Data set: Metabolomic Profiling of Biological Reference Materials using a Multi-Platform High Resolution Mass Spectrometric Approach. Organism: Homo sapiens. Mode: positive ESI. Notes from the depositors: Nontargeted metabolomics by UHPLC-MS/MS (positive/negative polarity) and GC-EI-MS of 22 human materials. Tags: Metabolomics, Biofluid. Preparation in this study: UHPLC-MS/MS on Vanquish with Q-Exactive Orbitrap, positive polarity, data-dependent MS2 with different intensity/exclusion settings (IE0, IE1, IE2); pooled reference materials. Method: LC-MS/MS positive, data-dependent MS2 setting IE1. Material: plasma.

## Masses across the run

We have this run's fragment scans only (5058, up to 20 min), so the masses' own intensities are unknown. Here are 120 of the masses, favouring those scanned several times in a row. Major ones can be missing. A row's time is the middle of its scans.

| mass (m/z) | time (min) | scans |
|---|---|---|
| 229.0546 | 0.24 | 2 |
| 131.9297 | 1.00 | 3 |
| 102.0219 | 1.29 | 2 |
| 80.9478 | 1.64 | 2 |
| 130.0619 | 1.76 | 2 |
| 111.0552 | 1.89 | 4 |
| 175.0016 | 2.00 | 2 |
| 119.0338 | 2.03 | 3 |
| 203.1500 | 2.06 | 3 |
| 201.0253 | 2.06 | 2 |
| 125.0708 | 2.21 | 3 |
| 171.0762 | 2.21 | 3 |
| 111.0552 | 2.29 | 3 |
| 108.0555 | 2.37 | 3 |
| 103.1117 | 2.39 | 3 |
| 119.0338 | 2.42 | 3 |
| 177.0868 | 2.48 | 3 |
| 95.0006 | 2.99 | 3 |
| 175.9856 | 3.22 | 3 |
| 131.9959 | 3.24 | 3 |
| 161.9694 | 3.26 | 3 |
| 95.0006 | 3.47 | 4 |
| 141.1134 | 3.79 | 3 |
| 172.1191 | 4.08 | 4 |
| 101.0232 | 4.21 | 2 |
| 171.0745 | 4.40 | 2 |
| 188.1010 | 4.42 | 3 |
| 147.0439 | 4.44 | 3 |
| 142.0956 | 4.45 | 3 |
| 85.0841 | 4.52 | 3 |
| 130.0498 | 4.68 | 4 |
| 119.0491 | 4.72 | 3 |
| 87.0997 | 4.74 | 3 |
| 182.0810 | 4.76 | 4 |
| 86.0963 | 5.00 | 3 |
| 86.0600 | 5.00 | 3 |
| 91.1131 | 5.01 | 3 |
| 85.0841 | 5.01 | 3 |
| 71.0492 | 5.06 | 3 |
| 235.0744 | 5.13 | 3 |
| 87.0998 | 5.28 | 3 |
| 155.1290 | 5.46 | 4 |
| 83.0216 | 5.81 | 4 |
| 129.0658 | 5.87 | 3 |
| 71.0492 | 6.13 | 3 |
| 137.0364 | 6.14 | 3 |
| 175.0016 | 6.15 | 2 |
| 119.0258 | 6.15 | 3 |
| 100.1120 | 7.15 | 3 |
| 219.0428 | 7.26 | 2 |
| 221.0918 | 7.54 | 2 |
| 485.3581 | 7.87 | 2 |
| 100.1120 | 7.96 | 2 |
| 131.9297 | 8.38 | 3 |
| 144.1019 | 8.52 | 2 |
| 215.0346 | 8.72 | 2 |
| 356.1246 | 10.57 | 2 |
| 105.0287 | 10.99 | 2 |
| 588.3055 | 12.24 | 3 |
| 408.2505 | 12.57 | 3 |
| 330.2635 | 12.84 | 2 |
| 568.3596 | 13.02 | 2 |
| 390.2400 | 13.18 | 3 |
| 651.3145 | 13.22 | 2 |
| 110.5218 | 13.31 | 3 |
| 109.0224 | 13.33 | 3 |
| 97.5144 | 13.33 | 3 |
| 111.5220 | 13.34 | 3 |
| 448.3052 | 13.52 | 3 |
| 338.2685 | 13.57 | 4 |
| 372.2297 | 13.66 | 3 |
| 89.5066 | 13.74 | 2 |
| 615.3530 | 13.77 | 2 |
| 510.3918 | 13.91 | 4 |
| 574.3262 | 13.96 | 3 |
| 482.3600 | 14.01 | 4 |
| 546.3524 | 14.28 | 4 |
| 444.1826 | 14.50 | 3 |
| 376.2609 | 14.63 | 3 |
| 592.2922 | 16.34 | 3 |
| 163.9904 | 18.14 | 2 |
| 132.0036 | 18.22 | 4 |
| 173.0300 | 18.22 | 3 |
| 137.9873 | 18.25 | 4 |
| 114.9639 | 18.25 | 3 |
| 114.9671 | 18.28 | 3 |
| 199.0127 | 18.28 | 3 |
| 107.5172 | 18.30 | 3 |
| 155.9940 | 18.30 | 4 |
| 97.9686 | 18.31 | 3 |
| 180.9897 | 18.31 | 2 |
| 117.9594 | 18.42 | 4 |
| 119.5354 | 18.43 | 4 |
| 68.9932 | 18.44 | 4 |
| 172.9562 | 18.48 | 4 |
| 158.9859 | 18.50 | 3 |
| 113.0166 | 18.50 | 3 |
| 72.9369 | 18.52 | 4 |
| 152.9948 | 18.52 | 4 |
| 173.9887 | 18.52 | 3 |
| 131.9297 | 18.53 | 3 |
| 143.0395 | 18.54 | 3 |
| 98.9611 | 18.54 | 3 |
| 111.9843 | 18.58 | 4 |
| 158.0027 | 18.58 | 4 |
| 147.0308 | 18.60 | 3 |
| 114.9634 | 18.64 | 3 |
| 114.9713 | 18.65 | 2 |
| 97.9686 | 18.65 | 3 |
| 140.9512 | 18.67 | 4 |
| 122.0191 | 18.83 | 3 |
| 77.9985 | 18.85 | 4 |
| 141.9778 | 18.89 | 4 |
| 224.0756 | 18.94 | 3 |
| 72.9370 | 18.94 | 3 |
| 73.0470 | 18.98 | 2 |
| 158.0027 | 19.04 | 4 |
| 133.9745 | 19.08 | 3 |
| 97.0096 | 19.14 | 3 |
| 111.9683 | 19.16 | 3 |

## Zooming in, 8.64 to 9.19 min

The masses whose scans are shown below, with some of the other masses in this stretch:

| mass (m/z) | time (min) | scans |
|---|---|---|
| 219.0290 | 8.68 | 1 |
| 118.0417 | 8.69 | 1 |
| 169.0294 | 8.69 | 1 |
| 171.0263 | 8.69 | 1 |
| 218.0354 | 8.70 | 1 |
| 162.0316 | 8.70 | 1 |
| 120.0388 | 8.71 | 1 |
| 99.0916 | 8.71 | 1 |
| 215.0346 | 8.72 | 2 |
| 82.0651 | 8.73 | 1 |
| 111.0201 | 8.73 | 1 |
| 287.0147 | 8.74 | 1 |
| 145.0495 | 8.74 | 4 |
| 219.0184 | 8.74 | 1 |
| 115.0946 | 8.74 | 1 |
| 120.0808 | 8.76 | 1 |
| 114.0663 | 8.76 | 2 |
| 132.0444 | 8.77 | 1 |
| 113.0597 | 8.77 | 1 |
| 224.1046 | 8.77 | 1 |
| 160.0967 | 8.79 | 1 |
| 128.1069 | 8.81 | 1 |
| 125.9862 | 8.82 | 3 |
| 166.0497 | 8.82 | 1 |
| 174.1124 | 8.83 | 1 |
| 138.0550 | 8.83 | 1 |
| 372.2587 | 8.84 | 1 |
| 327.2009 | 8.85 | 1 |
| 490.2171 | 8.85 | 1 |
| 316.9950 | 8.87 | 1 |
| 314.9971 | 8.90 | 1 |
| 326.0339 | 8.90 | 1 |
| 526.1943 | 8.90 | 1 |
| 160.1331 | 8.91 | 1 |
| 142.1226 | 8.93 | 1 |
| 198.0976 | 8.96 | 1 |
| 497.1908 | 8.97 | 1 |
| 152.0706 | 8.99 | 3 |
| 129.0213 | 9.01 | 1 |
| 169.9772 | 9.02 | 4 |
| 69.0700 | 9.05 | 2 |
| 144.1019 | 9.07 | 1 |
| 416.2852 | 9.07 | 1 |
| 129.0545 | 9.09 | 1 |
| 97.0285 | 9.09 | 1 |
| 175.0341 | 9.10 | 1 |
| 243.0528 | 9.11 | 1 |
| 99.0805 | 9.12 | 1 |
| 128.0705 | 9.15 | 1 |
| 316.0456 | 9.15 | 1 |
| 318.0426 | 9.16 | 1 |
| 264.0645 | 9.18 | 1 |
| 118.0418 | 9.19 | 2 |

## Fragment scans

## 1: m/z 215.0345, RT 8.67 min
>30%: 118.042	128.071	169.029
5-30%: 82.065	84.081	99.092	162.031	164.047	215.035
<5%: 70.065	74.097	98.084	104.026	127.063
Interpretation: Neutral losses: CH2O2 to 169.029. Likely formula C6H12Cl2N2O2 ([M+H]+, ion C6H13Cl2N2O2+). Likely class: Carboxylic acids and derivatives.
Chance of each structure for C6H12Cl2N2O2 [M+H]+: 53% 2,6-bis(chloroamino)hexanoic acid, O=C(O)C(CCCCNCl)NCl; 16% 2-amino-6-(dichloroamino)hexanoic acid, NC(CCCCN(Cl)Cl)C(=O)O; 31% not listed

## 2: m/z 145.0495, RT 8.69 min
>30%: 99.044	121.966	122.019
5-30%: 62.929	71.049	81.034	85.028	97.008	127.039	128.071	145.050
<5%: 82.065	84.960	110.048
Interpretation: Neutral losses: H2O to 127.039, CH2O2 to 99.044, C2H4O2 to 85.028, C2H2O3 to 71.049. The ion is C6H9O4+.

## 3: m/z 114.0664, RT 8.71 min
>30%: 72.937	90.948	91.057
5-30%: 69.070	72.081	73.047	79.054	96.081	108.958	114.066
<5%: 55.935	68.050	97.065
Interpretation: Best ion formula, uncertain: C4H8N3O+. This scan alone may not settle the call. Much of the strong signal is not assigned to this ion.

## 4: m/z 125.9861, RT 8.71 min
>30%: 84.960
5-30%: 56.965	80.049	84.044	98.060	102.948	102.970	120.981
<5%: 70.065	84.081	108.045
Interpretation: Reads as calcium adduct ion (CaC3H4NO2+).

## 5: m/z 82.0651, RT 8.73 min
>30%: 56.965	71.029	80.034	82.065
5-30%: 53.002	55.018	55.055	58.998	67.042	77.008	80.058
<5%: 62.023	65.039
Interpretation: The ion is C5H8N+. This ion alone may not settle the call. Much of the strong signal is not assigned to this ion.

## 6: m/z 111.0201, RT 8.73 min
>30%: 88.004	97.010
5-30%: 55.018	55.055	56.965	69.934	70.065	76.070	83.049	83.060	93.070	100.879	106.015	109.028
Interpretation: Small ions: 55.018 C3H3O+.

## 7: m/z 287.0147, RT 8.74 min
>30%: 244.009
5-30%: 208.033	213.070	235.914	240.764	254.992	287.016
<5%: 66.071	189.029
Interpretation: Neutral losses: HNCO to 244.009. Formula candidates: C9H7N2O9+ 0.21.

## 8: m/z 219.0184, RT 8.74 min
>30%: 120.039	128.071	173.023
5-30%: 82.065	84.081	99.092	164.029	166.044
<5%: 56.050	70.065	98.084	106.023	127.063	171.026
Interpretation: Small ions: 82.065 C5H8N+.

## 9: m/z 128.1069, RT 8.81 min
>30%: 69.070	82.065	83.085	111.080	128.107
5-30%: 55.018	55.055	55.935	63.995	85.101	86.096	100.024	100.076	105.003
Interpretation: The ion is C7H14NO+.

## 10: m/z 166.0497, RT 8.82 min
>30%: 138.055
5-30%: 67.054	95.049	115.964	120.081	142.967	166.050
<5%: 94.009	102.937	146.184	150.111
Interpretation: The ion is C8H8NO3+.

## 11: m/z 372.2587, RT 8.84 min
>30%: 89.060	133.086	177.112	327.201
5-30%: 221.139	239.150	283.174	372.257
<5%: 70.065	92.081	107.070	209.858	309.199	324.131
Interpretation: Likely formula C16H34O8 ([M+NH4]+, ion C16H38NO8+). Likely class: Organooxygen compounds.
Chance of each structure for C16H34O8 [M+NH4]+: 20% CCOCCOCCOCCOCCOCCOCCOCCO; 80% not listed

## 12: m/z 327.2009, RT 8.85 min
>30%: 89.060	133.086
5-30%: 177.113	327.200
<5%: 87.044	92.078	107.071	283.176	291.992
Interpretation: heptaethylene glycol, OCCOCCOCCOCCOCCOCCOCCO; C14H30O8, [M+H]+. No standard was run. Likely class: Organooxygen compounds.
Chance of each structure for C14H30O8 [M+H]+: 98% heptaethylene glycol, OCCOCCOCCOCCOCCOCCOCCO; 2% not listed

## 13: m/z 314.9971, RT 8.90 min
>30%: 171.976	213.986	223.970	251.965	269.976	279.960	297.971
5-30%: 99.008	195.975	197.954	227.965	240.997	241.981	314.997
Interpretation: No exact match. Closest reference: Formylkynurenine, NC(CC(=O)c1ccccc1NC=O)C(=O)O ([M+H]+ 237.0870), shifted by +77.9105 (+Br -H). That gives C11H11BrN2O4 ([M+H]+). Suggests a brominated form.

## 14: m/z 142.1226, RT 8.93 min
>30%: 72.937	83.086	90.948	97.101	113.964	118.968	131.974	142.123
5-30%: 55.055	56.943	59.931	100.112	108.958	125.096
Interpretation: Neutral losses: NH3 to 125.096, CH3NO to 97.101. Best ion formula, uncertain: C8H16NO+. Much of the strong signal is not assigned to this ion.

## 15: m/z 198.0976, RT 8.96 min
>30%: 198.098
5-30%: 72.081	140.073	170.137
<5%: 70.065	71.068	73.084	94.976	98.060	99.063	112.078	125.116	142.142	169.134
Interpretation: No confident match or formula.

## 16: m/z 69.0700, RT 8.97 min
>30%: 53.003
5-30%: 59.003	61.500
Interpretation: Best ion formula, uncertain: C5H9+. This scan alone may not settle the call.

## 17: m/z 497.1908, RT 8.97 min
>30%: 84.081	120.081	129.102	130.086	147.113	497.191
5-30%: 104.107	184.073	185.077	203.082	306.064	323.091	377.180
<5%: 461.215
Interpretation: Small ions: 147.113 C6H15N2O2+, 130.086 C6H12NO2+, 129.102 C6H13N2O+, 120.081 C8H10N+, 84.081 C5H10N+. Formula candidates: C26H29N2O8+ 0.65.

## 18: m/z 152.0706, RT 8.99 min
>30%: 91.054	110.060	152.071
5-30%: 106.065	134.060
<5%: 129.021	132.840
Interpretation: The ion is C8H10NO2+.

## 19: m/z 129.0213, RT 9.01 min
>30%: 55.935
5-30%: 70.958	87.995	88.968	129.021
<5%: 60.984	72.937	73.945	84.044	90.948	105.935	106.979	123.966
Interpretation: Likely inorganic or metal-containing ion.

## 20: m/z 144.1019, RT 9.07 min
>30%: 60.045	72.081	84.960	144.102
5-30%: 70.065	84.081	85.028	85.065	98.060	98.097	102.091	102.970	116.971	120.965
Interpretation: Neutral losses: C2H2O to 102.091, CH2O2 to 98.097, C2H6O to 98.060, C3H9N to 85.028. The ion is C7H14NO2+.

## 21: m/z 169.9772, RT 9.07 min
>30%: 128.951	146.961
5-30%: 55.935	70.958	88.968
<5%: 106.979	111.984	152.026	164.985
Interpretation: Likely inorganic or metal-containing ion.

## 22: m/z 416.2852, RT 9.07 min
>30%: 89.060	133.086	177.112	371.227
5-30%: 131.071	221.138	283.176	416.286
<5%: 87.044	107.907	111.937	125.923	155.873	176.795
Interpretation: Neutral losses: C2H7N to 371.227. Likely formula C18H38O9 ([M+NH4]+, ion C18H42NO9+). Likely class: Organooxygen compounds.
Chance of each structure for C18H38O9 [M+NH4]+: 41% 3,6,9,12,15,18,21,24-octaoxahexacosan-1-ol, CCOCCOCCOCCOCCOCCOCCOCCOCCO; 59% not listed

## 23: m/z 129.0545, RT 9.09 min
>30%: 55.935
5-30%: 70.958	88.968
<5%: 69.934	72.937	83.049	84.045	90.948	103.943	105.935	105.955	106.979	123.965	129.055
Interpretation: Best ion formula, uncertain: C6H9O3+. Much of the strong signal is not assigned to this ion.

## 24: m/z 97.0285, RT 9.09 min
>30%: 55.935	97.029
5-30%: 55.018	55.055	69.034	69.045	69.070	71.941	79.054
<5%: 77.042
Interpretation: Neutral losses: CO to 69.034. Best ion formula, uncertain: C5H5O2+.

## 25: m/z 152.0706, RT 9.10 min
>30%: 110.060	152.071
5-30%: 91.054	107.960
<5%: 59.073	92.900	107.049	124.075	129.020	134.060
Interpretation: The ion is C8H10NO2+.

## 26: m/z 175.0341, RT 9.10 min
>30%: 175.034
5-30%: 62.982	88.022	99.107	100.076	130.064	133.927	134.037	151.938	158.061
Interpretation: Likely inorganic or metal-containing ion. This scan alone may not settle the call.

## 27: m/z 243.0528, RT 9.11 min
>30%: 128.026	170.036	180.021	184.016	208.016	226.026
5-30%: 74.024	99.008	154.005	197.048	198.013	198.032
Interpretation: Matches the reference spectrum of 4-Chlorokynurenine. Formula C10H11ClN2O3, ion [M+H]+, structure Nc1cc(Cl)ccc1C(=O)CC(N)C(=O)O. Belongs to Organic oxygen compounds > Organooxygen compounds.

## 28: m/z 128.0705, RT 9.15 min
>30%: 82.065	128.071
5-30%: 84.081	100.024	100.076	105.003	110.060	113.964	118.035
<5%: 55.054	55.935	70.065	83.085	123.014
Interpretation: The ion is C6H10NO2+.

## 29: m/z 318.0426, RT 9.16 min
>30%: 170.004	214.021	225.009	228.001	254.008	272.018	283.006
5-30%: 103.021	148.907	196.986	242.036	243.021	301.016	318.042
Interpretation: Neutral losses: NH3 to 301.016, H2O + NH3 to 283.006.

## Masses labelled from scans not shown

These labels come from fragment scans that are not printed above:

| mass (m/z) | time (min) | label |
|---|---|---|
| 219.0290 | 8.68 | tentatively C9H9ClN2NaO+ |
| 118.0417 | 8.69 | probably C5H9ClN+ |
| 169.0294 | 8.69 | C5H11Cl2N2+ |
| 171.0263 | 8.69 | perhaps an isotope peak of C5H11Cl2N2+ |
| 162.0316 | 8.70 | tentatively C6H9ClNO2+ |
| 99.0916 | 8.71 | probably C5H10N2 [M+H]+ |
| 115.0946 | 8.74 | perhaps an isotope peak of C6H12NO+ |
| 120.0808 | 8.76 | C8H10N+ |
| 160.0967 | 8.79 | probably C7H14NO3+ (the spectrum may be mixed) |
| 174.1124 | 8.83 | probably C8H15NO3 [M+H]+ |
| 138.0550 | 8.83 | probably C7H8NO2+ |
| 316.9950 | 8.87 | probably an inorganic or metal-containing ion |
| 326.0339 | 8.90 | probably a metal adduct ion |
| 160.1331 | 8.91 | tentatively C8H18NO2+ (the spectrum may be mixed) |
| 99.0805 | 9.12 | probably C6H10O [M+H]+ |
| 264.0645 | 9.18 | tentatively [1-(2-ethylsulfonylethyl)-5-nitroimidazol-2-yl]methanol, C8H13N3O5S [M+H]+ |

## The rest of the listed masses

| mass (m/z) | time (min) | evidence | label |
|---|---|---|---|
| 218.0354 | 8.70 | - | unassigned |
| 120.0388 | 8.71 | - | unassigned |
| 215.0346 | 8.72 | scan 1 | probably C6H12Cl2N2O2 [M+H]+ |
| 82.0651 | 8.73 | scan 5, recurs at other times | probably C5H8N+ (the spectrum may be mixed) (perhaps background, or a peak's tail) |
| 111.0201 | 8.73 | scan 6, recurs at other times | unassigned (perhaps background, or a peak's tail) |
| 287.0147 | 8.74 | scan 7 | unassigned |
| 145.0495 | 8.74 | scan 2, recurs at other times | C6H9O4+ (perhaps background, or a peak's tail) |
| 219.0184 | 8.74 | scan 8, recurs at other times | unassigned (perhaps background, or a peak's tail) |
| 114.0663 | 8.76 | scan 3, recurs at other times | tentatively C4H8N3O+ (the spectrum may be mixed) (perhaps background, or a peak's tail) |
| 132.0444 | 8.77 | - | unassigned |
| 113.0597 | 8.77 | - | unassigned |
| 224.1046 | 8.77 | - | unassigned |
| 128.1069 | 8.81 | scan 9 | C7H14NO+ |
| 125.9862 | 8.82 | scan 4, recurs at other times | probably a calcium adduct ion (perhaps background, or a peak's tail) |
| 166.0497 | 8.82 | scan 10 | C8H8NO3+ |
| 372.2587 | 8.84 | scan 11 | probably C16H34O8 [M+NH4]+, in a PEG-type series, so probably a contaminant |
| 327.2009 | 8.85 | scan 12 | heptaethylene glycol, C14H30O8 [M+H]+, usually a lab contaminant |
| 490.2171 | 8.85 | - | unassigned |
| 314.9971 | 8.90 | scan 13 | probably C11H11BrN2O4 [M+H]+ |
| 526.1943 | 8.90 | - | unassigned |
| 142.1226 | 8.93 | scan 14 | tentatively C8H16NO+ (the spectrum may be mixed) |
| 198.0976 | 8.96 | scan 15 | unassigned |
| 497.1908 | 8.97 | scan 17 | unassigned |
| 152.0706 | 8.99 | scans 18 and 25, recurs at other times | C8H10NO2+ (perhaps background, or a peak's tail) |
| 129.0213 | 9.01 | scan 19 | probably an inorganic or metal-containing ion |
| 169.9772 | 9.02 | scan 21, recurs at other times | probably an inorganic or metal-containing ion (perhaps background, or a peak's tail) |
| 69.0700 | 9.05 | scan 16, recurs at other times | tentatively C5H9+ (perhaps background, or a peak's tail) |
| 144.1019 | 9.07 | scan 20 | C7H14NO2+ |
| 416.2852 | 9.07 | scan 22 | probably C18H38O9 [M+NH4]+, in a PEG-type series, so probably a contaminant |
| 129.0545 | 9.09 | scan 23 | tentatively C6H9O3+ (the spectrum may be mixed) |
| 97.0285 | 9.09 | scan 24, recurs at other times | tentatively C5H5O2+ (perhaps background, or a peak's tail) |
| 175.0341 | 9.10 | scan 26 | probably an inorganic or metal-containing ion |
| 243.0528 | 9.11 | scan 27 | putatively 4-Chlorokynurenine, C10H11ClN2O3 [M+H]+ |
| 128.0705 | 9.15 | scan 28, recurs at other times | C6H10NO2+ (perhaps background, or a peak's tail) |
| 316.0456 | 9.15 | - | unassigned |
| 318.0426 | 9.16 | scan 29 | unassigned |
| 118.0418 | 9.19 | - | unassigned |